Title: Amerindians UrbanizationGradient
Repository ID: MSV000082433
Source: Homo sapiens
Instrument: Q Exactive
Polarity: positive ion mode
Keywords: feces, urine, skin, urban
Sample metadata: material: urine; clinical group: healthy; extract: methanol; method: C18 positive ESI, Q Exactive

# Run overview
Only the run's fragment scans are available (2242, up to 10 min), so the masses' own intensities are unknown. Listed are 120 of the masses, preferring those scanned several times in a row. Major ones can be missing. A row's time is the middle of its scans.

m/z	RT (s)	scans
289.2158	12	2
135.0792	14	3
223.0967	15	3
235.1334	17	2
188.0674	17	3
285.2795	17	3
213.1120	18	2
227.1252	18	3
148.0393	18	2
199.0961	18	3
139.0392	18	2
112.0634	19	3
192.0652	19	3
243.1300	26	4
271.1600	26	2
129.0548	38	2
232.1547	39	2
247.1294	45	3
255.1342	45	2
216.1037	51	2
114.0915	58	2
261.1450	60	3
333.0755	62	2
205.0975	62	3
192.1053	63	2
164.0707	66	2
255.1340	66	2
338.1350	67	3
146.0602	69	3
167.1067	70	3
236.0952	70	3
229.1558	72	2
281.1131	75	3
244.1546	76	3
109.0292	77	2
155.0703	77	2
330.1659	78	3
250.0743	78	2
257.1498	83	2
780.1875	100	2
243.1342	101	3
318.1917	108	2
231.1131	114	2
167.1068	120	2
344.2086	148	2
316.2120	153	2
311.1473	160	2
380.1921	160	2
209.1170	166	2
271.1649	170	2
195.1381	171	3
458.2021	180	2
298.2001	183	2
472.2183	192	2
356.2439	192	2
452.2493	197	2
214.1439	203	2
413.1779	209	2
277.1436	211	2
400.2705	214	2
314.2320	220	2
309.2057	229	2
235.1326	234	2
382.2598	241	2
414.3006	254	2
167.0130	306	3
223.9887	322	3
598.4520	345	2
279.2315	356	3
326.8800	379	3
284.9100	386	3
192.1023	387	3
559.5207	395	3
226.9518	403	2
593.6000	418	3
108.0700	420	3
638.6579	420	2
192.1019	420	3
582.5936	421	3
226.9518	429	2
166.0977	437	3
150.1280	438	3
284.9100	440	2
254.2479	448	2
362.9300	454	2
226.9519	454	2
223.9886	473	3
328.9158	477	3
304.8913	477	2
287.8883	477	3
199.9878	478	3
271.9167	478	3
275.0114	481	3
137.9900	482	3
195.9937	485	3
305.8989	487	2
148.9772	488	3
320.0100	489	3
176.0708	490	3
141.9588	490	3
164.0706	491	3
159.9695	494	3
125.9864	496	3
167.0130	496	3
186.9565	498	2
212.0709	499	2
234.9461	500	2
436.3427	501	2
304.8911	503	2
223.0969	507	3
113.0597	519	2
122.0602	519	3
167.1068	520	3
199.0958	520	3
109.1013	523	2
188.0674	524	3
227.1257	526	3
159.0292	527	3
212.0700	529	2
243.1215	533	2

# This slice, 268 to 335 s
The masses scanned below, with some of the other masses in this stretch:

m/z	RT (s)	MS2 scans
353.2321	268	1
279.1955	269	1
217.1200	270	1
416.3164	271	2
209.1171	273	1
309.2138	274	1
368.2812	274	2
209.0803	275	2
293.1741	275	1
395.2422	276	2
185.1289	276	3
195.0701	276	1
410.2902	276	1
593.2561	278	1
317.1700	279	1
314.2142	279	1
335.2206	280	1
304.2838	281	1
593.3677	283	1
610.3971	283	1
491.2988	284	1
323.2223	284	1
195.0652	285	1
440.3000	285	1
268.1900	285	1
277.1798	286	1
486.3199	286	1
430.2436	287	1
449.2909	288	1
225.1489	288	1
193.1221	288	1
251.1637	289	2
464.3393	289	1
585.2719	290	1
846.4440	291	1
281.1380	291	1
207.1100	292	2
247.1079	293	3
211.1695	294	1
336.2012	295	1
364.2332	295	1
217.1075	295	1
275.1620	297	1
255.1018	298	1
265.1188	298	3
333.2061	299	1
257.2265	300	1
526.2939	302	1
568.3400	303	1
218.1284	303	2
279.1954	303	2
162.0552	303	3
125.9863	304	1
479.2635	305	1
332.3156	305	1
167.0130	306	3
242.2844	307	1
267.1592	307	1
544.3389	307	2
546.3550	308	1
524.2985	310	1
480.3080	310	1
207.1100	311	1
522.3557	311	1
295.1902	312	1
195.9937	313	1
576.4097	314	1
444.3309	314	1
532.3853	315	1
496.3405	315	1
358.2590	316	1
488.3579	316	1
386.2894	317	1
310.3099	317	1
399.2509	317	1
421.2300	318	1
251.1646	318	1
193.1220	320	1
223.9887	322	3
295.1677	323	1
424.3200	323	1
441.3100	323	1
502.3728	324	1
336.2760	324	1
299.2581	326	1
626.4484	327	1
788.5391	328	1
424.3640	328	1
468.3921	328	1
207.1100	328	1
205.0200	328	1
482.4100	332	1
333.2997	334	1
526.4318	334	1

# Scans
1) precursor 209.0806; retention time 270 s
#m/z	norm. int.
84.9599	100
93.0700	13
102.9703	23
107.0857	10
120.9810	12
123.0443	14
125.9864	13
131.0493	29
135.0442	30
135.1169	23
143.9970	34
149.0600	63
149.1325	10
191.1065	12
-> Best ion formula, uncertain: C11H13O4+. This spectrum alone may not be enough to confirm it. Some main peaks are unassigned, so the spectrum may be mixed.

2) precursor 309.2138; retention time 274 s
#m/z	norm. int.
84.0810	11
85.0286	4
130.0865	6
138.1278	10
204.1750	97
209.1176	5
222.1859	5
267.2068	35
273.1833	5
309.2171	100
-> Fragments with one fitting formula: 138.1278 C9H16N+, 84.0810 C5H10N+. No confident formula. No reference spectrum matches.

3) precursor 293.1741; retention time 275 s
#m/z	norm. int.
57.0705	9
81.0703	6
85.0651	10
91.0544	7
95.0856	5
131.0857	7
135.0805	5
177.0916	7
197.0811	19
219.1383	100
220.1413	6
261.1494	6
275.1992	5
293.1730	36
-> C17H25O4+; most likely C17H24O4 as [M+H]+. No structure assigned.
Peak assignments:
57.0705 = C4H9+
81.0703 = C6H9+
85.0651 = C5H9O+
91.0544 = C7H7+
95.0856 = C7H11+
131.0857 = C10H11+
135.0805 = C9H11O+
177.0916 = C11H13O2+
197.0811 = C10H13O4+ loss of C7H12
219.1383 = C14H19O2+ loss of C3H6O2
261.1494 = C16H21O3+ loss of CH4O
293.1730 = C17H25O4+ precursor

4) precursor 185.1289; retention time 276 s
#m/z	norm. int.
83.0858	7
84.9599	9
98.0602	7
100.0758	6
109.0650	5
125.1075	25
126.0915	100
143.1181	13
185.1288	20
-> C9H17N2O2+; most likely C9H16N2O2 as [M+H]+. No structure assigned.
Ranked candidates for C9H16N2O2 [M+H]+:
N-[3-(2-oxopyrrolidin-1-yl)propyl]acetamide, CC(=O)NCCCN1CCCC1=O, p=42%
none of these, p=58%
Peak assignments:
83.0858 = C6H11+
98.0602 = C5H8NO+ loss of C4H9NO
100.0758 = C5H10NO+ loss of C4H7NO
109.0650 = C7H9O+ loss of C2H8N2O
125.1075 = C7H13N2+ loss of C2H4O2
126.0915 = C7H12NO+ loss of C2H5NO
143.1181 = C7H15N2O+ loss of C2H2O
185.1288 = C9H17N2O2+ precursor

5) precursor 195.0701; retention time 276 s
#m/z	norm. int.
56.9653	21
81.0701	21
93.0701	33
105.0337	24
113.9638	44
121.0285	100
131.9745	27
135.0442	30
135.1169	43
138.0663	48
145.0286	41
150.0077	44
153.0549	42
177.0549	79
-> Fragments with one fitting formula: 93.0701 C7H9+, 81.0701 C6H9+. No confident formula. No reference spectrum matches.

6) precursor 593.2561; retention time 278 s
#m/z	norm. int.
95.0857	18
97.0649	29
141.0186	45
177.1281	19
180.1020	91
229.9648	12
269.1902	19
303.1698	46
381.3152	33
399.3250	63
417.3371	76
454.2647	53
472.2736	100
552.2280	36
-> Fragments with one fitting formula: 95.0857 C7H11+. No confident formula. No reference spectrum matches.

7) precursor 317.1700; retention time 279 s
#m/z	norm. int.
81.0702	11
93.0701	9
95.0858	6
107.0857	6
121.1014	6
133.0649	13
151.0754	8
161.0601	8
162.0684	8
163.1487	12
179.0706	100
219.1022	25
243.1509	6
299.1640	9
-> Fragments with one fitting formula: 163.1487 C12H19+, 121.1014 C9H13+, 107.0857 C8H11+, 95.0858 C7H11+, 93.0701 C7H9+, 81.0702 C6H9+. No confident formula. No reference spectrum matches.

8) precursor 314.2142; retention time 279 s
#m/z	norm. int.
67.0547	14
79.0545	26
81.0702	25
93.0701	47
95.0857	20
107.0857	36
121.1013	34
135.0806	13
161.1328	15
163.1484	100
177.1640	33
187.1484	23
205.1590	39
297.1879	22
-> Best ion formula, uncertain: C17H32NO2S+.
Peak assignments:
67.0547 = C5H7+
79.0545 = C6H7+
81.0702 = C6H9+
93.0701 = C7H9+
95.0857 = C7H11+
107.0857 = C8H11+
121.1013 = C9H13+
135.0806 = C9H11O+
161.1328 = C12H17+
163.1484 = C12H19+
177.1640 = C13H21+
187.1484 = C14H19+
205.1590 = C14H21O+
297.1879 = C17H29O2S+ loss of NH3

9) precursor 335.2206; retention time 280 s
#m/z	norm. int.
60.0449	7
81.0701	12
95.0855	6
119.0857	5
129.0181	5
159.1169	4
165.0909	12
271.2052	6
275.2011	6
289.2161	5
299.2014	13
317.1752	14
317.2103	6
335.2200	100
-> Best ion formula, uncertain: C20H31O4+.
Peak assignments:
81.0701 = C6H9+
95.0855 = C7H11+
119.0857 = C9H11+
129.0181 = C5H5O4+
159.1169 = C12H15+
165.0909 = C10H13O2+
271.2052 = C19H27O+ loss of CH2O2 + H2O
275.2011 = C18H27O2+ loss of C2H4O2
289.2161 = C19H29O2+ loss of CH2O2
299.2014 = C20H27O2+ loss of 2 H2O
317.2103 = C20H29O3+ loss of H2O
335.2200 = C20H31O4+ precursor

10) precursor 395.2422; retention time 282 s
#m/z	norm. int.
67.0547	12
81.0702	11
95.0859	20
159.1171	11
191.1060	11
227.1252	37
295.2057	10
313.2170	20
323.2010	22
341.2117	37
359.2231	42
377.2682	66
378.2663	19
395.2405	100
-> C20H36NaO6+; most likely C20H36O6 as [M+Na]+. No structure assigned.
Peak assignments:
67.0547 = C5H7+
81.0702 = C6H9+
95.0859 = C7H11+
159.1171 = C12H15+
191.1060 = C12H15O2+
227.1252 = C10H20NaO4+
395.2405 = C20H36NaO6+ precursor

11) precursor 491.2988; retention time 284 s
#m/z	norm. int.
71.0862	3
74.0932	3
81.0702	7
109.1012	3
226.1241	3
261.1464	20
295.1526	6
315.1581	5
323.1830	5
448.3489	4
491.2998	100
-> Best ion formula, uncertain: C26H44NaO7+. Another ion of the same compound would help confirm this.
Peak assignments:
71.0862 = C5H11+
81.0702 = C6H9+
109.1012 = C8H13+
261.1464 = C14H22NaO3+
315.1581 = C17H24NaO4+
323.1830 = C16H28NaO5+
491.2998 = C26H44NaO7+ precursor

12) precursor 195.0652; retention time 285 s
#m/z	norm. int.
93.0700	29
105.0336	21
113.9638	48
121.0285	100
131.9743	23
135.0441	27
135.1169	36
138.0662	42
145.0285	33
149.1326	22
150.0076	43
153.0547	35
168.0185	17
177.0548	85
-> Neutral losses: H2O to 177.0548, C2H2O to 153.0547, C2H7N to 150.0076, C2H4O2 to 135.0441. Fragments with one fitting formula: 93.0700 C7H9+. No confident formula. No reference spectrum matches.

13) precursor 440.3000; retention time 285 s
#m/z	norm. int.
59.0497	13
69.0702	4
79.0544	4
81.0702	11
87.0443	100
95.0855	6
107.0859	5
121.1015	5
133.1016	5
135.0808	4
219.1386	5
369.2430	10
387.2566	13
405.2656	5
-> Best ion formula, uncertain: C24H42NO6+.
Peak assignments:
59.0497 = C3H7O+
69.0702 = C5H9+
79.0544 = C6H7+
81.0702 = C6H9+
87.0443 = C4H7O2+
95.0855 = C7H11+
107.0859 = C8H11+
121.1015 = C9H13+
133.1016 = C10H13+
135.0808 = C9H11O+
219.1386 = C14H19O2+
369.2430 = C24H33O3+
405.2656 = C24H37O5+ loss of H2O + NH3

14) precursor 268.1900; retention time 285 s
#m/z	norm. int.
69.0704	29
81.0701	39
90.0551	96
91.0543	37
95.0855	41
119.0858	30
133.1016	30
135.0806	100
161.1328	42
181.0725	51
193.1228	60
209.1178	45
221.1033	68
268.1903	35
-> C15H26NO3+; most likely C15H25NO3 as [M+H]+. No structure assigned.
Peak assignments:
69.0704 = C5H9+
81.0701 = C6H9+
90.0551 = C3H8NO2+
91.0543 = C7H7+
95.0855 = C7H11+
119.0858 = C9H11+
133.1016 = C10H13+
135.0806 = C9H11O+
161.1328 = C12H17+
193.1228 = C12H17O2+ loss of C3H9NO
209.1178 = C12H17O3+ loss of C3H9N
268.1903 = C15H26NO3+ precursor

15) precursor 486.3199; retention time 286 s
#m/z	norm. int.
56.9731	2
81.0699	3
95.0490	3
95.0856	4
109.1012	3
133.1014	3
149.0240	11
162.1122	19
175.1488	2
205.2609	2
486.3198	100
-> Likely Ala-DCA, CC(NC(=O)CCC(C)C1CCC2C3CCC4CC(O)CCC4(C)C3CC(O)C12C)C(=O)O or a close isomer (C27H45NO5, [M+Na]+). Class: Steroids and steroid derivatives. Another ion of the same compound would help confirm this.
Peak assignments:
81.0699 = C6H9+
95.0490 = C6H7O+
95.0856 = C7H11+
109.1012 = C8H13+
133.1014 = C10H13+
149.0240 = C8H5O3+
162.1122 = C7H16NO3+
175.1488 = C13H19+
486.3198 = C27H45NNaO5+ precursor

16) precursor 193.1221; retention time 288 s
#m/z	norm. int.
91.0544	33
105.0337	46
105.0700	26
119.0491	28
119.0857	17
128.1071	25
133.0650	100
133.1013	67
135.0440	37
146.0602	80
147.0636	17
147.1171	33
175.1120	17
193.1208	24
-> The ion is C12H17O2+.
Ranked candidates:
Jasmonic acid, CCC=CCC1C(=O)CCC1CC(=O)O as [M+H-H2O]+, p=27%
CC1(C)C2CC=C(C=CC(=O)O)C1C2 as [M+H]+, p=8%
none of these, p=65%
Peak assignments:
91.0544 = C7H7+
105.0337 = C7H5O+ loss of C5H12O
105.0700 = C8H9+ loss of C4H8O2
119.0491 = C8H7O+ loss of C4H10O
119.0857 = C9H11+ loss of C3H6O2
133.0650 = C9H9O+ loss of C3H8O
133.1013 = C10H13+ loss of C2H4O2
135.0440 = C8H7O2+ loss of C4H10
147.1171 = C11H15+ loss of CH2O2
175.1120 = C12H15O+ loss of H2O
193.1208 = C12H17O2+ precursor

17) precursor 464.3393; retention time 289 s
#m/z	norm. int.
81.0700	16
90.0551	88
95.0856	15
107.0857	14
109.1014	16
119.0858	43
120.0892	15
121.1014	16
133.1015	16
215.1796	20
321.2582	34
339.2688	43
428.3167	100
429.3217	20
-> Appears at about the same time as scan 15, and together they fit one molecule, C27H45NO5, as [M+Na]+ there and [M+H]+ here. Neutral formula C27H45NO5 ([M+H]+); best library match Ala-DCA, SMILES CC(NC(=O)CCC(C)C1CCC2C3CCC4CC(O)CCC4(C)C3CC(O)C12C)C(=O)O. Could also be Alanine conjugated chenodeoxycholic acid (CC(NC(=O)CCC(C)C1CCC2C3C(O)CC4CC(O)CCC4(C)C3CCC12C)C(=O)O).
Peak assignments:
81.0700 = C6H9+
90.0551 = C3H8NO2+
95.0856 = C7H11+
107.0857 = C8H11+
109.1014 = C8H13+
119.0858 = C9H11+
121.1014 = C9H13+
133.1015 = C10H13+
215.1796 = C16H23+
321.2582 = C24H33+
339.2688 = C24H35O+
428.3167 = C27H42NO3+ loss of 2 H2O

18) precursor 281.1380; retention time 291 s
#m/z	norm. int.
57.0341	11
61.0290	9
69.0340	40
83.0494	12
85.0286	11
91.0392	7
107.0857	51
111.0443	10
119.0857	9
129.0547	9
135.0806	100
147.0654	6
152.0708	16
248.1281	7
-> The ion is C15H21O5+.
Ranked candidates for C15H22O6 [M+H-H2O]+:
Cc1ccc(C2OC(CO)C(O)C(C(O)CO)O2)cc1C, p=27%
Cc1ccc(C2OCC(O)C(C(O)C(O)CO)O2)cc1C, p=9%
Cc1ccc(C2OCC(O)C(C(O)C(O)CO)O2)c(C)c1, p=7%
none of these, p=57%
Peak assignments:
57.0341 = C3H5O+
61.0290 = C2H5O2+
69.0340 = C4H5O+
83.0494 = C5H7O+
85.0286 = C4H5O2+
91.0392 = C3H7O3+
107.0857 = C8H11+
111.0443 = C6H7O2+
119.0857 = C9H11+
129.0547 = C6H9O3+
135.0806 = C9H11O+
147.0654 = C6H11O4+

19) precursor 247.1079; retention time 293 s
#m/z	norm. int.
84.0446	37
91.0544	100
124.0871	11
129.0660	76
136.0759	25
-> Putatively Antineoplaston A10 (C13H14N2O3, [M+H]+): O=C1CCC(NC(=O)Cc2ccccc2)C(=O)N1 A positional isomer or stereoisomer could give the same spectrum.
Peak assignments:
84.0446 = C4H6NO+
91.0544 = C7H7+ benzyl/tropylium
129.0660 = C5H9N2O2+ (*NC1CCC(=O)NC1=O)
136.0759 = C8H10NO+ (*NC(=O)Cc1ccccc1)

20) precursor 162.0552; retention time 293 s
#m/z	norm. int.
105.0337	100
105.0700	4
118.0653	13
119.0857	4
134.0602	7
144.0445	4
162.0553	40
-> The ion is C9H8NO2+.
Peak assignments:
105.0337 = C7H5O+ loss of C2H3NO
118.0653 = C8H8N+ loss of CO2
134.0602 = C8H8NO+ loss of CO
144.0445 = C9H6NO+ loss of H2O
162.0553 = C9H8NO2+ precursor

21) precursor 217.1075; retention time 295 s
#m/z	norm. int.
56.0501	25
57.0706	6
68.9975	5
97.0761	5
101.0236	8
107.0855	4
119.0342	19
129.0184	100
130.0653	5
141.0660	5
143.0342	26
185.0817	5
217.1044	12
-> C10H17O5+; most likely C10H16O5 as [M+H]+. No structure assigned.
Peak assignments:
57.0706 = C4H9+
68.9975 = C3HO2+
101.0236 = C4H5O3+
107.0855 = C8H11+
119.0342 = C4H7O4+ loss of C6H10O
129.0184 = C5H5O4+ loss of C5H12O
143.0342 = C6H7O4+ loss of C4H10O
185.0817 = C9H13O4+ loss of CH4O

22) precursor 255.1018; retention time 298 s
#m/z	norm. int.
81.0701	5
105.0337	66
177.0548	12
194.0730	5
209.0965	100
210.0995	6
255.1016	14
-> Tentative: Ketoprofen (C16H14O3, [M+H]+), CC(C(=O)O)c1cccc(C(=O)c2ccccc2)c1, or a close isomer.
Peak assignments:
105.0337 = C7H5O+
177.0548 = C10H9O3+ loss of C6H6
209.0965 = C15H13O+ loss of CH2O2
255.1016 = C16H15O3+ precursor

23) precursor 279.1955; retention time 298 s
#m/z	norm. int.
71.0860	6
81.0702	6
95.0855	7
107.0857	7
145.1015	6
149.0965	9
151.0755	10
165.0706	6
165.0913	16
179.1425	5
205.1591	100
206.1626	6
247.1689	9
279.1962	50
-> The ion is C17H27O3+.
Ranked candidates for C17H26O3 [M+H]+:
COC(=O)CC1(C)OC2CCCCC2C2=CCCCC21, p=16%
none of these, p=84%
Peak assignments:
71.0860 = C5H11+
81.0702 = C6H9+
95.0855 = C7H11+
107.0857 = C8H11+
145.1015 = C11H13+
149.0965 = C10H13O+
151.0755 = C9H11O2+
165.0913 = C10H13O2+
179.1425 = C12H19O+
205.1591 = C14H21O+ loss of C3H6O2
247.1689 = C16H23O2+ loss of CH4O
279.1962 = C17H27O3+ precursor

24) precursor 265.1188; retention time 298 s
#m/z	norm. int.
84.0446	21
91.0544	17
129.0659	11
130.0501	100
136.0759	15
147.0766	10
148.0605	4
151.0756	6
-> Neutral formula C13H16N2O4 ([M+H]+); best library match Phenylacetylglutamine, SMILES NC(=O)CCC(NC(=O)Cc1ccccc1)C(=O)O. Regioisomers cannot be ruled out by MS2.
Peak assignments:
84.0446 = C4H6NO+
91.0544 = C7H7+ benzyl/tropylium
129.0659 = C5H9N2O2+
130.0501 = C5H8NO3+ (*C(CCC(N)=O)C(=O)O)
136.0759 = C8H10NO+ (*NC(=O)Cc1ccccc1)
147.0766 = C5H11N2O3+ (*NC(CCC(N)=O)C(=O)O)

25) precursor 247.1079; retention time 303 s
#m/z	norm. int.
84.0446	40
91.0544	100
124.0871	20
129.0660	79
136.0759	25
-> Neutral formula C13H14N2O3 ([M+H]+); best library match Antineoplaston A10, SMILES c1cccc(CC(=O)NC2CCC(=O)NC2=O)c1.
Peak assignments:
84.0446 = C4H6NO+
91.0544 = C7H7+ benzyl/tropylium
129.0660 = C5H9N2O2+ (*NC1CCC(=O)NC1=O)
136.0759 = C8H10NO+ (*NC(=O)Cc1ccccc1)

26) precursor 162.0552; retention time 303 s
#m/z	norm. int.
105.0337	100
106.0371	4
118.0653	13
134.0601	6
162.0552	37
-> The ion is C9H8NO2+.
Peak assignments:
105.0337 = C7H5O+ loss of C2H3NO
118.0653 = C8H8N+ loss of CO2
134.0601 = C8H8NO+ loss of CO
162.0552 = C9H8NO2+ precursor

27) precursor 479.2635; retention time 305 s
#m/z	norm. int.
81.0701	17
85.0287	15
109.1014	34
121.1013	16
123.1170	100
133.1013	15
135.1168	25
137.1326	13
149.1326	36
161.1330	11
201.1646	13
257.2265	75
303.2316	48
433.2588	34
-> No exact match. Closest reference: 7-ethenyl-1,4a,7-trimethyl-3,4,4b,5,6,9,10,10a-octahydro-2H-phenanthrene-1-carboxylic acid, C=CC1(C)C=C2CCC3C(C)(C(=O)O)CCCC3(C)C2CC1 ([M+H]+ 303.2319), shifted by +176.0321 (+C6H8O6). So [M+H]+ of C26H38O8. Likely change: a hexuronic acid added (glucuronide). The link is tentative.
Peak assignments:
81.0701 = C6H9+
109.1014 = C8H13+
121.1013 = C9H13+
123.1170 = C9H15+
133.1013 = C10H13+
135.1168 = C10H15+
137.1326 = C10H17+
149.1326 = C11H17+
161.1330 = C12H17+
201.1646 = C15H21+
257.2265 = C19H29+
303.2316 = C20H31O2+
433.2588 = C25H37O6+ loss of CH2O2

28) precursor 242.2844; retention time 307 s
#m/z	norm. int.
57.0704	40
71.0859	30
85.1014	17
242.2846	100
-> The ion is C16H36N+.
Peak assignments:
57.0704 = C4H9+
71.0859 = C5H11+
85.1014 = C6H13+
242.2846 = C16H36N+ precursor

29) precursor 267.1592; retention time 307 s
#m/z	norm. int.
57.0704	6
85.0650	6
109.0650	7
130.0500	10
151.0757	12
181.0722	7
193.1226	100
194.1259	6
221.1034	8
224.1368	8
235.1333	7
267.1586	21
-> C15H23O4+; most likely C15H22O4 as [M+H]+. No structure assigned.
Peak assignments:
57.0704 = C4H9+
85.0650 = C5H9O+
109.0650 = C7H9O+
151.0757 = C9H11O2+
193.1226 = C12H17O2+ loss of C3H6O2
235.1333 = C14H19O3+ loss of CH4O
267.1586 = C15H23O4+ precursor

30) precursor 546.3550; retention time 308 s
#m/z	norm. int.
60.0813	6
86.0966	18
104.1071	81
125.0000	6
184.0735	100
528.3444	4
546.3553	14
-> LPC 20:3, C28H52NO7P, [M+H]+; lysophosphatidylcholine by its class-specific fragments.
Peak assignments:
60.0813 = C3H10N+
86.0966 = C5H12N+
104.1071 = C5H14NO+
125.0000 = C2H6O4P+
184.0735 = C5H15NO4P+
528.3444 = C28H51NO6P+ loss of H2O
546.3553 = C28H53NO7P+ precursor

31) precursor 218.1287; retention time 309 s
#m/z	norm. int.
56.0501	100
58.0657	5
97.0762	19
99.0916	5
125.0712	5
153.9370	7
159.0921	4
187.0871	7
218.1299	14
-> Level 3: C12H15N3O | [M+H]+ | Noramidopyrine or isomer | c1(=O)c(NC)c(C)n(C)n1-c1ccccc1.
Peak assignments:
56.0501 = C3H6N+
58.0657 = C3H8N+
97.0762 = C5H9N2+
159.0921 = C10H11N2+ loss of C2H5NO
218.1299 = C12H16N3O+ precursor

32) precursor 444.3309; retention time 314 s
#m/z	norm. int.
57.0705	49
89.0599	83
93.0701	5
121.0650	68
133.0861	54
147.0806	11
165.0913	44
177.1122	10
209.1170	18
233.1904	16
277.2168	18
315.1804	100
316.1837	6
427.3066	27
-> Likely CC(C)(C)CC(C)(C)c1ccc(OCCOCCOCCOCCOCCO)cc1 (C24H42O6, [M+NH4]+). Class: Benzene and substituted derivatives.
Ranked candidates for C24H42O6 [M+NH4]+:
CC(C)(C)CC(C)(C)c1ccc(OCCOCCOCCOCCOCCO)cc1, p=77%
none of these, p=23%
Peak assignments:
57.0705 = C4H9+ (*C(C)(C)C)
93.0701 = C7H9+
121.0650 = C8H9O+
147.0806 = C10H11O+
165.0913 = C10H13O2+
209.1170 = C12H17O3+
233.1904 = C16H25O+ (*CCOc1ccc(C(C)(C)CC(C)(C)C)cc1)
315.1804 = C16H27O6+ (*c1ccc(OCCOCCOCCOCCOCCO)cc1)
427.3066 = C24H43O6+ loss of NH3

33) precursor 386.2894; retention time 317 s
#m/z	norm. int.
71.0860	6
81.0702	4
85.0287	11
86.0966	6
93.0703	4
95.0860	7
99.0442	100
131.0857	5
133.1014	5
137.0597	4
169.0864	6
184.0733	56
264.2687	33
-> Fragments with one fitting formula: 131.0857 C10H11+, 95.0860 C7H11+, 86.0966 C5H12N+, 85.0287 C4H5O2+, 71.0860 C5H11+. No confident formula. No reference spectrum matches.

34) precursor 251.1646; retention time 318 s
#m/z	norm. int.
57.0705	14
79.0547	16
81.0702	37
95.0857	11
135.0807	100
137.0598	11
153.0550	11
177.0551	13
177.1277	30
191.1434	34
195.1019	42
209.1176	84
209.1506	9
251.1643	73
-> C15H23O3+; most likely C15H22O3 as [M+H]+. No structure assigned.
Peak assignments:
57.0705 = C4H9+
79.0547 = C6H7+
81.0702 = C6H9+
95.0857 = C7H11+
135.0807 = C9H11O+
137.0598 = C8H9O2+
153.0550 = C8H9O3+ loss of C7H14
177.1277 = C12H17O+ loss of C3H6O2
191.1434 = C13H19O+ loss of C2H4O2
195.1019 = C11H15O3+ loss of C4H8
209.1176 = C12H17O3+ loss of C3H6
251.1643 = C15H23O3+ precursor

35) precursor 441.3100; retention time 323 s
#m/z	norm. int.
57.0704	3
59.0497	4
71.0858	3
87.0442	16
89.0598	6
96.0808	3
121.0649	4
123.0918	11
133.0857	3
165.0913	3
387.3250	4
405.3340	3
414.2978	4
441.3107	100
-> Neutral losses: HCN to 414.2978, HCl to 405.3340. Fragments with one fitting formula: 123.0918 C7H11N2+, 96.0808 C6H10N+, 89.0598 C4H9O2+, 87.0442 C4H7O2+, 71.0858 C5H11+, 59.0497 C3H7O+, 57.0704 C4H9+. Commonly read as 89.0598 (polyethylene glycol unit), though other structures fit. Candidate ion formulas, none certain: C20H46N2O6P+, score 0.19; C22H41N4O5+, score 0.09. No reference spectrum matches.

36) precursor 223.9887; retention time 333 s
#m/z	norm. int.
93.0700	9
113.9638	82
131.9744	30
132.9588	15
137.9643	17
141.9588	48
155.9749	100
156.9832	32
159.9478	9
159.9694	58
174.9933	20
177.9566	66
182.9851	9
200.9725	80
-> Reads as inorganic or metal-containing ion.

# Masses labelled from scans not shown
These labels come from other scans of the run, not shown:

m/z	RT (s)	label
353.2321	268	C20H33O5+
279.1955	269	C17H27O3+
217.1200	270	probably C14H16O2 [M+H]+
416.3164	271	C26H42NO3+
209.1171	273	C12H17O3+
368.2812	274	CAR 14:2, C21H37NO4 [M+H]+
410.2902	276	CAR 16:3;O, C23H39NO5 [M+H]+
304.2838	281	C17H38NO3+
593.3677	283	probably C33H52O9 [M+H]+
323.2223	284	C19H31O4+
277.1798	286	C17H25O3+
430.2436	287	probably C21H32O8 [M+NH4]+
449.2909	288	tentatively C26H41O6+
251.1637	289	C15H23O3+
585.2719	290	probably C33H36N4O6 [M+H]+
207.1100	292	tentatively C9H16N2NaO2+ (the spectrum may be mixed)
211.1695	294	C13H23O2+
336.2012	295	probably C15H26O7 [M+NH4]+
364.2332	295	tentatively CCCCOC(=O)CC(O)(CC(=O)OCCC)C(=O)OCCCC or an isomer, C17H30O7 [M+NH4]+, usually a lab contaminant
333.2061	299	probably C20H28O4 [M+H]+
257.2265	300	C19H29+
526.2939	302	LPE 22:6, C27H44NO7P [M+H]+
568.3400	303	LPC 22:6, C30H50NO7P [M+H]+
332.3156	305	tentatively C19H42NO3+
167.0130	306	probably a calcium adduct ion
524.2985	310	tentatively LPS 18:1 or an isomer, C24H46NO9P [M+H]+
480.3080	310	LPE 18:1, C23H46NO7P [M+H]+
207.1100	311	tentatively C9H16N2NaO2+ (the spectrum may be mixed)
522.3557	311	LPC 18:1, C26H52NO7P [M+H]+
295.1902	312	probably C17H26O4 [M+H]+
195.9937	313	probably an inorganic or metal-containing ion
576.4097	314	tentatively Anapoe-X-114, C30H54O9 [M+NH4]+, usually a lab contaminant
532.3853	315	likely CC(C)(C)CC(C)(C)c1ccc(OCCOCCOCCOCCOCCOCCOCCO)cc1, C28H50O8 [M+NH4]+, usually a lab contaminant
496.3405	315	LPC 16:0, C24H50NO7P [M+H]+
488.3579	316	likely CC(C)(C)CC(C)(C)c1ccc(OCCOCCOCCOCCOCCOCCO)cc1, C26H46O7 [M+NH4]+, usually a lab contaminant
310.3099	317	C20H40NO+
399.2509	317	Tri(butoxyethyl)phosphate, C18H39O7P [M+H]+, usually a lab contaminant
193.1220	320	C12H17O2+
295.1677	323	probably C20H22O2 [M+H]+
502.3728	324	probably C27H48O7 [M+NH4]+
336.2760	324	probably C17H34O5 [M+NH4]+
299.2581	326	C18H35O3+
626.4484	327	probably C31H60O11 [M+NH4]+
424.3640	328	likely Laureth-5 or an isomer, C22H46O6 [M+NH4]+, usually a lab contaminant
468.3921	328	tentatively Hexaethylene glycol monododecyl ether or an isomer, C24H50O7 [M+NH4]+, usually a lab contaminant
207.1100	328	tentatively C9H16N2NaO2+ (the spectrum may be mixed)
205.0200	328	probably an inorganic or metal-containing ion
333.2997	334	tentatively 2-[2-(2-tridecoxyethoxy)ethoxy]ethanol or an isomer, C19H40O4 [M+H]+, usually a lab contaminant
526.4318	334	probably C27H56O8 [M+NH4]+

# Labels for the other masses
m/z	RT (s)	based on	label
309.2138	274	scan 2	unassigned
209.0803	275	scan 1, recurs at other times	tentatively C11H13O4+ (the spectrum may be mixed) (perhaps background, or a peak's tail)
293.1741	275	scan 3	probably C17H24O4 [M+H]+
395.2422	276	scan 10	probably C20H36O6 [M+Na]+
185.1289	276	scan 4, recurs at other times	probably C9H16N2O2 [M+H]+ (perhaps background, or a peak's tail)
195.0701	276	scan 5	unassigned
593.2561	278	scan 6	unassigned
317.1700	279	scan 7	unassigned
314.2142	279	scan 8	tentatively C17H32NO2S+
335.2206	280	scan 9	tentatively C20H31O4+
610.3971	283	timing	probably [M+NH4]+ of the molecule that gives 593.3677 (C33H52O9)
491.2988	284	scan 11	tentatively C26H44NaO7+
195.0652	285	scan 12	unassigned
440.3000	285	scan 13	tentatively C24H42NO6+
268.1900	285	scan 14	probably C15H25NO3 [M+H]+
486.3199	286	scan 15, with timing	probably [M+Na]+ of the molecule that gives 464.3393 (putatively Ala-DCA or an isomer)
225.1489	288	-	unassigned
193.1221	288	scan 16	C12H17O2+
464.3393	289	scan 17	putatively Ala-DCA or an isomer, C27H45NO5 [M+H]+
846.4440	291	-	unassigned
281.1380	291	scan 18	C15H21O5+
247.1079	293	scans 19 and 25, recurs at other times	putatively Antineoplaston A10, C13H14N2O3 [M+H]+ (perhaps background, or a peak's tail)
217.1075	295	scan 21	probably C10H16O5 [M+H]+
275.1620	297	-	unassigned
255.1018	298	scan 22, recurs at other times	tentatively Ketoprofen or an isomer, C16H14O3 [M+H]+ (perhaps background, or a peak's tail)
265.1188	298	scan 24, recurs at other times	putatively Phenylacetylglutamine, C13H16N2O4 [M+H]+ (perhaps background, or a peak's tail)
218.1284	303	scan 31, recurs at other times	tentatively Noramidopyrine or an isomer, C12H15N3O [M+H]+ (perhaps background, or a peak's tail)
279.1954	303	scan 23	C17H27O3+
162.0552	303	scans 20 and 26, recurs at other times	C9H8NO2+ (perhaps background, or a peak's tail)
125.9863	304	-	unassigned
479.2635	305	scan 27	probably C26H38O8 [M+H]+
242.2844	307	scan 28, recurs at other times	C16H36N+ (perhaps background, or a peak's tail)
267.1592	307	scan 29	probably C15H22O4 [M+H]+
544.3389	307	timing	probably [M+Na]+ of the molecule that gives 522.3557 (LPC 18:1)
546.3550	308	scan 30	LPC 20:3, C28H52NO7P [M+H]+
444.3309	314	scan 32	likely CC(C)(C)CC(C)(C)c1ccc(OCCOCCOCCOCCOCCO)cc1, C24H42O6 [M+NH4]+, usually a lab contaminant
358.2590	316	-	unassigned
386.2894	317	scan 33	unassigned
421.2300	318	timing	probably [M+Na]+ of the molecule that gives 399.2509 (Tri(butoxyethyl)phosphate), usually a lab contaminant
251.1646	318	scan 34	probably C15H22O3 [M+H]+
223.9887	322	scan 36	probably an inorganic or metal-containing ion
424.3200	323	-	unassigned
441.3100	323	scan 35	unassigned
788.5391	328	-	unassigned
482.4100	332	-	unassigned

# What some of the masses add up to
- At 283 s, 2 masses probably come from one molecule, C33H52O9: 593.3677 [M+H]+ and 610.3971 [M+NH4]+.
- At 289 s, 2 masses probably come from one molecule, putatively Ala-DCA or an isomer (C27H45NO5): 464.3393 [M+H]+ and 486.3199 [M+Na]+.
- At 311 s, 2 masses probably come from one molecule, LPC 18:1 (C26H52NO7P): 522.3557 [M+H]+ and 544.3389 [M+Na]+.
- At 317 s, 2 masses probably come from one molecule, Tri(butoxyethyl)phosphate (C18H39O7P), usually a lab contaminant: 399.2509 [M+H]+ and 421.2300 [M+Na]+.